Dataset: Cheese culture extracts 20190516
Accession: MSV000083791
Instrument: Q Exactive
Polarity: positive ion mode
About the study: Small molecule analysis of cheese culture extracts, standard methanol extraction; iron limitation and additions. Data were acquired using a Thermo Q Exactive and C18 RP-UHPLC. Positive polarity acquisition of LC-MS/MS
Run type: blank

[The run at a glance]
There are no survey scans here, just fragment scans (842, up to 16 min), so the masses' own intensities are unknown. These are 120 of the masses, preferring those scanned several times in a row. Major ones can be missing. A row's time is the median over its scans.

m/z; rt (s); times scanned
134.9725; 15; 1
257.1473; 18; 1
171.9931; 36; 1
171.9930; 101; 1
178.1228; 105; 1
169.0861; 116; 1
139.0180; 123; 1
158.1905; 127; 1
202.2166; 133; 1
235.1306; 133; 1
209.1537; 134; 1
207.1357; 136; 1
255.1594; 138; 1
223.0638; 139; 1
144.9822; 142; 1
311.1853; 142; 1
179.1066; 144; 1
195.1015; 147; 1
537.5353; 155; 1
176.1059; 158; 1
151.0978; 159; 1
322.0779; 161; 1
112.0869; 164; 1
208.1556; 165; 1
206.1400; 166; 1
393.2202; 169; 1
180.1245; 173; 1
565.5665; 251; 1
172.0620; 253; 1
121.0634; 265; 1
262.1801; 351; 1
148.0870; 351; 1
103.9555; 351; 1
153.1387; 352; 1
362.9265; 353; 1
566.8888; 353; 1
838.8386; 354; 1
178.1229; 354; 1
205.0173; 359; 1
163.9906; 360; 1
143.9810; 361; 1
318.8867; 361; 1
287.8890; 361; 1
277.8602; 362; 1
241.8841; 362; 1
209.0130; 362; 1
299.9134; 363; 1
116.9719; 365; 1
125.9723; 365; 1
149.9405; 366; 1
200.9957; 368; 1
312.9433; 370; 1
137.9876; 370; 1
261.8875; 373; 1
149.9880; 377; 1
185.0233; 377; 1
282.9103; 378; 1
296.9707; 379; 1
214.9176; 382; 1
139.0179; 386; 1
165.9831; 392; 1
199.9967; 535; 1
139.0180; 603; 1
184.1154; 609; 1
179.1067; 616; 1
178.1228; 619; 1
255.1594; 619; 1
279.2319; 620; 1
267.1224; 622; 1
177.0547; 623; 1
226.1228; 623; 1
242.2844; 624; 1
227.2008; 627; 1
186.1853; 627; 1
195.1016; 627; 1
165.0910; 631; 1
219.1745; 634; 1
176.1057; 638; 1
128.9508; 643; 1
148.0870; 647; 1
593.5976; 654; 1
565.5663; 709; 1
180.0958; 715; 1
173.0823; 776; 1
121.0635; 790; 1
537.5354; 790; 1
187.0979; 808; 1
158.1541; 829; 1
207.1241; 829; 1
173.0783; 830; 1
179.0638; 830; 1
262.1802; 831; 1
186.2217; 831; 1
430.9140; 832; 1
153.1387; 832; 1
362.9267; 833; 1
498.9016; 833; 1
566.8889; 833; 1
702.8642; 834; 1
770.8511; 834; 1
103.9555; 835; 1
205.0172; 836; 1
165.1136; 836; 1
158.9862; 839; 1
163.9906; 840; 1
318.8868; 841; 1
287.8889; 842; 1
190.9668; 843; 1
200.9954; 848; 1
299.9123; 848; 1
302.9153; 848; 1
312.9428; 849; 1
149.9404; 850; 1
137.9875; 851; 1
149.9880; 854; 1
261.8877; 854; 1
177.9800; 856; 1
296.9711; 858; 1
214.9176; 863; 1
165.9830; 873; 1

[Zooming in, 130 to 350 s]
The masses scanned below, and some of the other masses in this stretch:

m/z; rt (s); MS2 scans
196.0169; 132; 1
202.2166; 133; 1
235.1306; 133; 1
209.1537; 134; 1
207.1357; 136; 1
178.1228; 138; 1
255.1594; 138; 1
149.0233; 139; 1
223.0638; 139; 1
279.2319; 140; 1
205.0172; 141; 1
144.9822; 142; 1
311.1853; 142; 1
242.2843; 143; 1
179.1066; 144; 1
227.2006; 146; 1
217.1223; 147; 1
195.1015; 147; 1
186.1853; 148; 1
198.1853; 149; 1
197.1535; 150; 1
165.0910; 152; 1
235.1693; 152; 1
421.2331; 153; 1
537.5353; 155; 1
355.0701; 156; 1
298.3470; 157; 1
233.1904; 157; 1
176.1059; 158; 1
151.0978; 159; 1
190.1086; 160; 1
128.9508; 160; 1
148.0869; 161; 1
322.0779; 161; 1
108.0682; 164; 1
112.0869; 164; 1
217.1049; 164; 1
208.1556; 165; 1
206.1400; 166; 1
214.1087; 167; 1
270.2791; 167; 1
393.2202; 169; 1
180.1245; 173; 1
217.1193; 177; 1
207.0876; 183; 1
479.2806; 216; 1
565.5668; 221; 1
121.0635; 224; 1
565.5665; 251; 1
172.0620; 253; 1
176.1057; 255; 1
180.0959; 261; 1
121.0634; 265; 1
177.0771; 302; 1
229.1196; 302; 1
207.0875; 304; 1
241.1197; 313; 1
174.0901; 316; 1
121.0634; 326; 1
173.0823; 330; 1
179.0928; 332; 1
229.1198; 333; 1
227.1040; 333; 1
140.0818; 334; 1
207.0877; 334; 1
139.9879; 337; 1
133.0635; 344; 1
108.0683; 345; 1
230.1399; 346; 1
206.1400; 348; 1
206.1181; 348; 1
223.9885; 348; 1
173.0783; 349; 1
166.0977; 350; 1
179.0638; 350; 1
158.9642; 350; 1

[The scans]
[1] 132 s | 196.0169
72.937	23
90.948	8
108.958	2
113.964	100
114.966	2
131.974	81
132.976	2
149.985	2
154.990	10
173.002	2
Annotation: Reads as inorganic or metal-containing ion.

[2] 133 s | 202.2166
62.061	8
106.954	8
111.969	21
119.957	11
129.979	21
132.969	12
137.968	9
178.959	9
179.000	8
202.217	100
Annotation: Ion C12H28NO+, likely [M+H]+ of C12H27NO; structure open.

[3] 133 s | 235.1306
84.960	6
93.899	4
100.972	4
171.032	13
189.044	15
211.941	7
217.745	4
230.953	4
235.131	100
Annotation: Ion formula probably C12H20NaO3+. Another ion of the same compound would help confirm this.

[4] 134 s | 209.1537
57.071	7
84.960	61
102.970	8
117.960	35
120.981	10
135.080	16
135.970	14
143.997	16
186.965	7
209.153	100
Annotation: Ion formula probably C13H21O2+. A better scan would help confirm this.

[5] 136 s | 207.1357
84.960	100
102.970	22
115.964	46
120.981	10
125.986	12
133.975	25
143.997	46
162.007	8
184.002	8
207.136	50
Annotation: Ion formula probably C11H20NaO2+. Another ion of the same compound would help confirm this. Some main peaks are unassigned, so the spectrum may be mixed.

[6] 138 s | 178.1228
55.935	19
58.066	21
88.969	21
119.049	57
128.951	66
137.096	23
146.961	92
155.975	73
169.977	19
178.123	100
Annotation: Ion formula probably C11H16NO+. Some main peaks are unassigned, so the spectrum may be mixed.

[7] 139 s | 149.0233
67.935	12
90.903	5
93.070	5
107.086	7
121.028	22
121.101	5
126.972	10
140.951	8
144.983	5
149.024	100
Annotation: Ion formula probably C8H5O3+.

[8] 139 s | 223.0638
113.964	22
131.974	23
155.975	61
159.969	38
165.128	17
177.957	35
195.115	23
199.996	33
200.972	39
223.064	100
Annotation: Unassigned.

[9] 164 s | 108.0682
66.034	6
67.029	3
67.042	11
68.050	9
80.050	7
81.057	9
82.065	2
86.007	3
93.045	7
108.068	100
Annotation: Neutral losses: HCN to 81.057. Small ions: 93.045 C5H5N2+, 80.050 C5H6N+, 68.050 C4H6N+, 67.029 C3H3N2+, 66.034 C4H4N+.

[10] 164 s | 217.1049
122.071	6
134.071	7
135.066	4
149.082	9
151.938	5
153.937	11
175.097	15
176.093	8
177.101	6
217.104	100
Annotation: Reads as inorganic or metal-containing ion. A better scan would help confirm this.

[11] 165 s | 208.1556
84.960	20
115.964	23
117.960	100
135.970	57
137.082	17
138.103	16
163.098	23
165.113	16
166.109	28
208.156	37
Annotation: Ion formula probably C10H18N5+. This spectrum alone may not be enough to confirm it. Some main peaks are unassigned, so the spectrum may be mixed.

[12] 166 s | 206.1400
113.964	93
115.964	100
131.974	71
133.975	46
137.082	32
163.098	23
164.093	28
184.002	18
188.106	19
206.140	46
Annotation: Ion formula probably C10H16N5+. Another ion of the same compound would help confirm this. Some main peaks are unassigned, so the spectrum may be mixed.

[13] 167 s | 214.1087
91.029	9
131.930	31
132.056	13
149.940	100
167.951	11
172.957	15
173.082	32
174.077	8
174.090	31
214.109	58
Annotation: Ion formula probably C11H12N5+. This spectrum alone may not be enough to confirm it. Some main peaks are unassigned, so the spectrum may be mixed.

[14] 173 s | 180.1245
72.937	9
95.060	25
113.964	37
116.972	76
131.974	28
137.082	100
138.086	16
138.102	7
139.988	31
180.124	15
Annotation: The ion is C8H14N5+. Some main peaks are unassigned, so the spectrum may be mixed.

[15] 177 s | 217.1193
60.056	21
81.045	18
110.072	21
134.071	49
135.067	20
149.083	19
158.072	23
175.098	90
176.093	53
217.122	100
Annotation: Small ions: 135.067 C6H7N4+, 134.071 C7H8N3+, 81.045 C4H5N2+. Tentative formulas, best first: C10H13N6+, score 0.45.

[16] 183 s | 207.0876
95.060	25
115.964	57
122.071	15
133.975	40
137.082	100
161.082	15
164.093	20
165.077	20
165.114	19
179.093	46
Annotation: Ion formula probably C9H11N4O2+. This spectrum alone may not be enough to confirm it.
Peak assignments:
  179.093: C8H11N4O+ (CO lost)
  165.077: C7H9N4O+ (C2H2O lost)
  161.082: C8H9N4+ (CH2O2 lost)
  137.082: C6H9N4+ (C3H2O2 lost)
  122.071: C6H8N3+ (C3H3NO2 lost)
  95.060: C5H7N2+

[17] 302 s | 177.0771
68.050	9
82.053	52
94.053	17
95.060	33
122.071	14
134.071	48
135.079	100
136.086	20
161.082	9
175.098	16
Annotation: Ion formula probably C8H9N4O+.
Peak assignments:
  135.079: C7H9N3+•
  134.071: C7H8N3+ (HNCO lost)
  122.071: C6H8N3+ (C2HNO lost)
  95.060: C5H7N2+ (C3H2N2O lost)
  94.053: C5H6N2+•
  68.050: C4H6N+

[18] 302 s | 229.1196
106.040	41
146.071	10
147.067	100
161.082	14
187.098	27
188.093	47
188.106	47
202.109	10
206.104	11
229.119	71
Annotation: Ion formula probably C11H13N6+.
Peak assignments:
  229.119: C11H13N6+ (precursor)
  202.109: C10H12N5+ (HCN lost)
  188.106: C10H12N4+•
  188.093: C9H10N5+ (C2H3N lost)
  187.098: C10H11N4+ (CH2N2 lost)
  161.082: C8H9N4+ (C3H4N2 lost)
  147.067: C7H7N4+ (C4H6N2 lost)
  146.071: C8H8N3+ (C3H5N3 lost)
  106.040: C5H4N3+

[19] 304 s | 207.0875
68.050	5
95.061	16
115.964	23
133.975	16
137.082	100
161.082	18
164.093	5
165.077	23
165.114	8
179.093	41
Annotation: The ion is C9H11N4O2+. A better scan would help confirm this.
Peak assignments:
  179.093: C8H11N4O+ (CO lost)
  165.077: C7H9N4O+ (C2H2O lost)
  161.082: C8H9N4+ (CH2O2 lost)
  137.082: C6H9N4+ (C3H2O2 lost)
  95.061: C5H7N2+
  68.050: C4H6N+

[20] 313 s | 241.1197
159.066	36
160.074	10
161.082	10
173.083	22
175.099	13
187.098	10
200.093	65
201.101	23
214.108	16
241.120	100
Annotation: Neutral losses: HCN to 214.108. Tentative formulas, best first: C12H13N6+, score 0.77. Assuming C12H13N6+: peaks explained: 214.108 C11H12N5+, 200.093 C10H10N5+, 187.098 C10H11N4+, 175.099 C9H11N4+, 173.083 C9H9N4+, 161.082 C8H9N4+, 159.066 C8H7N4+.

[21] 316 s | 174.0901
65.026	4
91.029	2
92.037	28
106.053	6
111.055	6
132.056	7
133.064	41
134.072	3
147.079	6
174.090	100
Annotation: Neutral losses: HCN to 147.079. Small ions: 132.056 C7H6N3+.

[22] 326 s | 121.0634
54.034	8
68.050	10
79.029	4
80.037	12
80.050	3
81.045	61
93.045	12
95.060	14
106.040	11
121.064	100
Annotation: Small ions: 106.040 C5H4N3+, 93.045 C5H5N2+, 81.045 C4H5N2+, 79.029 C4H3N2+, 54.034 C3H4N+.

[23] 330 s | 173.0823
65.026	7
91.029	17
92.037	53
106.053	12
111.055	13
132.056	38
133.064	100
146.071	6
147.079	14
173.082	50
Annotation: Ion formula probably C9H9N4+. This spectrum alone may not be enough to confirm it.
Peak assignments:
  173.082: C9H9N4+ (precursor)
  147.079: C8H9N3+•
  146.071: C8H8N3+ (HCN lost)
  133.064: C7H7N3+•
  132.056: C7H6N3+ (C2H3N lost)
  106.053: C6H6N2+•
  92.037: C5H4N2+•
  91.029: C5H3N2+ (C4H6N2 lost)

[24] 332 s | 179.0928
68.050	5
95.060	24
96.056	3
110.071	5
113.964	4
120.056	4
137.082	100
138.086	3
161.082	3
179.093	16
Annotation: The ion is C8H11N4O+.
Peak assignments:
  179.093: C8H11N4O+ (precursor)
  137.082: C6H9N4+ (C2H2O lost)
  120.056: C6H6N3+ (C2H5NO lost)
  110.071: C5H8N3+ (C3H3NO lost)
  95.060: C5H7N2+ (C3H4N2O lost)
  68.050: C4H6N+

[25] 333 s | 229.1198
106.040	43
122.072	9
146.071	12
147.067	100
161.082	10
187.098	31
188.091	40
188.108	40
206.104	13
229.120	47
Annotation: Ion formula probably C11H13N6+.
Peak assignments:
  229.120: C11H13N6+ (precursor)
  187.098: C10H11N4+ (CH2N2 lost)
  161.082: C8H9N4+ (C3H4N2 lost)
  147.067: C7H7N4+ (C4H6N2 lost)
  146.071: C8H8N3+ (C3H5N3 lost)
  122.072: C6H8N3+
  106.040: C5H4N3+

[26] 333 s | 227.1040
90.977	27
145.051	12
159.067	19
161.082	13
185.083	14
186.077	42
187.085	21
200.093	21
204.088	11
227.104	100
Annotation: The ion is C11H11N6+. Another ion of the same compound would help confirm this.
Peak assignments:
  227.104: C11H11N6+ (precursor)
  200.093: C10H10N5+ (HCN lost)
  187.085: C9H9N5+•
  186.077: C9H8N5+ (C2H3N lost)
  185.083: C10H9N4+ (CH2N2 lost)
  161.082: C8H9N4+ (C3H2N2 lost)
  159.067: C8H7N4+ (C3H4N2 lost)
  145.051: C7H5N4+ (C4H6N2 lost)

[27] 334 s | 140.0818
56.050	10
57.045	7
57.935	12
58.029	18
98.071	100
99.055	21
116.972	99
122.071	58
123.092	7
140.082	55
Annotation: Ion C6H10N3O+, likely [M+H]+ of C6H9N3O; structure open.
Peak assignments:
  140.082: C6H10N3O+ (precursor)
  122.071: C6H8N3+ (H2O lost)
  99.055: C4H7N2O+ (C2H3N lost)
  98.071: C4H8N3+ (C2H2O lost)
  58.029: C2H4NO+ (C4H6N2 lost)
  57.045: C2H5N2+ (C4H5NO lost)
  56.050: C3H6N+ (C3H4N2O lost)

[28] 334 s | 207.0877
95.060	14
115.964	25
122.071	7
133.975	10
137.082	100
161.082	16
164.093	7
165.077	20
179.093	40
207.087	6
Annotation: The ion is C9H11N4O2+. A better scan would help confirm this.
Peak assignments:
  207.087: C9H11N4O2+ (precursor)
  179.093: C8H11N4O+ (CO lost)
  165.077: C7H9N4O+ (C2H2O lost)
  161.082: C8H9N4+ (CH2O2 lost)
  137.082: C6H9N4+ (C3H2O2 lost)
  122.071: C6H8N3+ (C3H3NO2 lost)
  95.060: C5H7N2+

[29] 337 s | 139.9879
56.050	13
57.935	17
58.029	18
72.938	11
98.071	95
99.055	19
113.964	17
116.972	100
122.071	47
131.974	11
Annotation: No annotation.

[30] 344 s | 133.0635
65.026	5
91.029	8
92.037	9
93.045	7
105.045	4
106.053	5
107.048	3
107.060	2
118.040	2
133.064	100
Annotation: Neutral losses: HCN to 106.053. Small ions: 118.040 C6H4N3+, 105.045 C6H5N2+, 93.045 C5H5N2+, 91.029 C5H3N2+.

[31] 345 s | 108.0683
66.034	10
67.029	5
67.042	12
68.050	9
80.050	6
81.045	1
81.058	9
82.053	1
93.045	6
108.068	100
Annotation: Neutral losses: HCN to 81.058. Small ions: 93.045 C5H5N2+, 81.045 C4H5N2+, 80.050 C5H6N+, 68.050 C4H6N+, 67.029 C3H3N2+, 66.034 C4H4N+.

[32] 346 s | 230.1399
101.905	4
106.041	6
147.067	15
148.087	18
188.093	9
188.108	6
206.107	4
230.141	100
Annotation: Ion formula probably C12H16N5+.
Peak assignments:
  230.141: C12H16N5+ (precursor)
  188.093: C9H10N5+ (C3H6 lost)
  148.087: C8H10N3+ (C4H6N2 lost)
  147.067: C7H7N4+ (C5H9N lost)
  106.041: C5H4N3+

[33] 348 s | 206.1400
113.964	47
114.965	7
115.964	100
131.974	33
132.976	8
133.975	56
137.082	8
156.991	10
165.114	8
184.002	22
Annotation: Ion formula probably C10H16N5+. Another ion of the same compound would help confirm this. Some main peaks are unassigned, so the spectrum may be mixed.

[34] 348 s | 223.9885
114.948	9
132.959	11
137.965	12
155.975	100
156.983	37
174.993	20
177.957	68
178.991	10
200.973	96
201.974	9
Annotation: Reads as inorganic or metal-containing ion.

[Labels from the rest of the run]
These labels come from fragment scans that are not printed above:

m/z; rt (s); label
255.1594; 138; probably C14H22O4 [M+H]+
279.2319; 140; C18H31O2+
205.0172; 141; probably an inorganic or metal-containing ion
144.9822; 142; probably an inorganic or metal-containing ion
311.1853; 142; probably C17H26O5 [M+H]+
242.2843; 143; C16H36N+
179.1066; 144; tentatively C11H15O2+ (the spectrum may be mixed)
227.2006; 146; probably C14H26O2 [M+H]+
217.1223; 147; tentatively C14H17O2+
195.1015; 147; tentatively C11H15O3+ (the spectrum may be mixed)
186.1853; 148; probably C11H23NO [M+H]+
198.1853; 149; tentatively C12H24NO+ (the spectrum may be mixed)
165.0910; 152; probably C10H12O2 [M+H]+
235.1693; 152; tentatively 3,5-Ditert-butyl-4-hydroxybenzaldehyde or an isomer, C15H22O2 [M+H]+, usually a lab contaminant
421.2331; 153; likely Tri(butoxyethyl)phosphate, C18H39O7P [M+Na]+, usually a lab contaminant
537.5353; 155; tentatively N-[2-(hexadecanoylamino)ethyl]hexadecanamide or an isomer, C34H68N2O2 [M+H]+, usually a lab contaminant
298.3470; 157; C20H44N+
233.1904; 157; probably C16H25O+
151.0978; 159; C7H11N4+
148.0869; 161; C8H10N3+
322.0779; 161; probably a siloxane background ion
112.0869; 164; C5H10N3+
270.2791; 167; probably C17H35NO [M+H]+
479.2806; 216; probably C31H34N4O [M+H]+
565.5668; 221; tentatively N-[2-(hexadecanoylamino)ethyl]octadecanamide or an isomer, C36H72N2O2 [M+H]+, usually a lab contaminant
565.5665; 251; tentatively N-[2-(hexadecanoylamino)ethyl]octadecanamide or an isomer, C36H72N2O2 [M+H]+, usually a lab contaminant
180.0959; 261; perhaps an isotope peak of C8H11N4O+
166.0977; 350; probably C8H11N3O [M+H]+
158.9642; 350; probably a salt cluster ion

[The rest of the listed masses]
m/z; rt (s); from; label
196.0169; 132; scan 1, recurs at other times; probably an inorganic or metal-containing ion (perhaps background, or a peak's tail)
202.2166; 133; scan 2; probably C12H27NO [M+H]+
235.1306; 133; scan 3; tentatively C12H20NaO3+
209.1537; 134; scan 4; tentatively C13H21O2+
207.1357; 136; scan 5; tentatively C11H20NaO2+ (the spectrum may be mixed)
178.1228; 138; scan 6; tentatively C11H16NO+ (the spectrum may be mixed)
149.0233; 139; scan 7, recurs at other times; tentatively C8H5O3+ (perhaps background, or a peak's tail)
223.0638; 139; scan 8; unassigned
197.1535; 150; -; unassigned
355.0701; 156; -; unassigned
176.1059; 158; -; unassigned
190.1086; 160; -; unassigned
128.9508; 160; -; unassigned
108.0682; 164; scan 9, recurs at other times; unassigned (perhaps background, or a peak's tail)
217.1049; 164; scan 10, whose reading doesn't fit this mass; unassigned
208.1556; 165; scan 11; tentatively C10H18N5+ (the spectrum may be mixed)
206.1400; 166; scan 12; tentatively C10H16N5+ (the spectrum may be mixed)
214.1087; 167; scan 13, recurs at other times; tentatively C11H12N5+ (the spectrum may be mixed) (perhaps background, or a peak's tail)
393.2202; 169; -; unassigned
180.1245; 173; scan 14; probably C8H14N5+ (the spectrum may be mixed)
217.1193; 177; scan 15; unassigned
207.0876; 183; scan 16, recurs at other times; tentatively C9H11N4O2+ (perhaps background, or a peak's tail)
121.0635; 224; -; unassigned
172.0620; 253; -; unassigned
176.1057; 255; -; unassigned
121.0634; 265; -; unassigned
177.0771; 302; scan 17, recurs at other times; tentatively C8H9N4O+ (perhaps background, or a peak's tail)
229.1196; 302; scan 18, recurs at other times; tentatively C11H13N6+ (perhaps background, or a peak's tail)
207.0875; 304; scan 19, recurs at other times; probably C9H11N4O2+ (perhaps background, or a peak's tail)
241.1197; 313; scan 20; unassigned
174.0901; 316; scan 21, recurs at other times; unassigned (perhaps background, or a peak's tail)
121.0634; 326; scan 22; unassigned
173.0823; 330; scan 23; tentatively C9H9N4+
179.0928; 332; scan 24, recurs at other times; C8H11N4O+ (perhaps background, or a peak's tail)
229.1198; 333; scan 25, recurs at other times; tentatively C11H13N6+ (perhaps background, or a peak's tail)
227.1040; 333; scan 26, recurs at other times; probably C11H11N6+ (perhaps background, or a peak's tail)
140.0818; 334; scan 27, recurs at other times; probably C6H9N3O [M+H]+ (perhaps background, or a peak's tail)
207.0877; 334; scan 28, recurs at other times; probably C9H11N4O2+ (perhaps background, or a peak's tail)
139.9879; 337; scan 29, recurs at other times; unassigned (perhaps background, or a peak's tail)
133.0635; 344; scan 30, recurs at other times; unassigned (perhaps background, or a peak's tail)
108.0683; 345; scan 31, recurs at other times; unassigned (perhaps background, or a peak's tail)
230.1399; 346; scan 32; tentatively C12H16N5+
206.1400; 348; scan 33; tentatively C10H16N5+ (the spectrum may be mixed)
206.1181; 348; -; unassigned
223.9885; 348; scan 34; probably an inorganic or metal-containing ion
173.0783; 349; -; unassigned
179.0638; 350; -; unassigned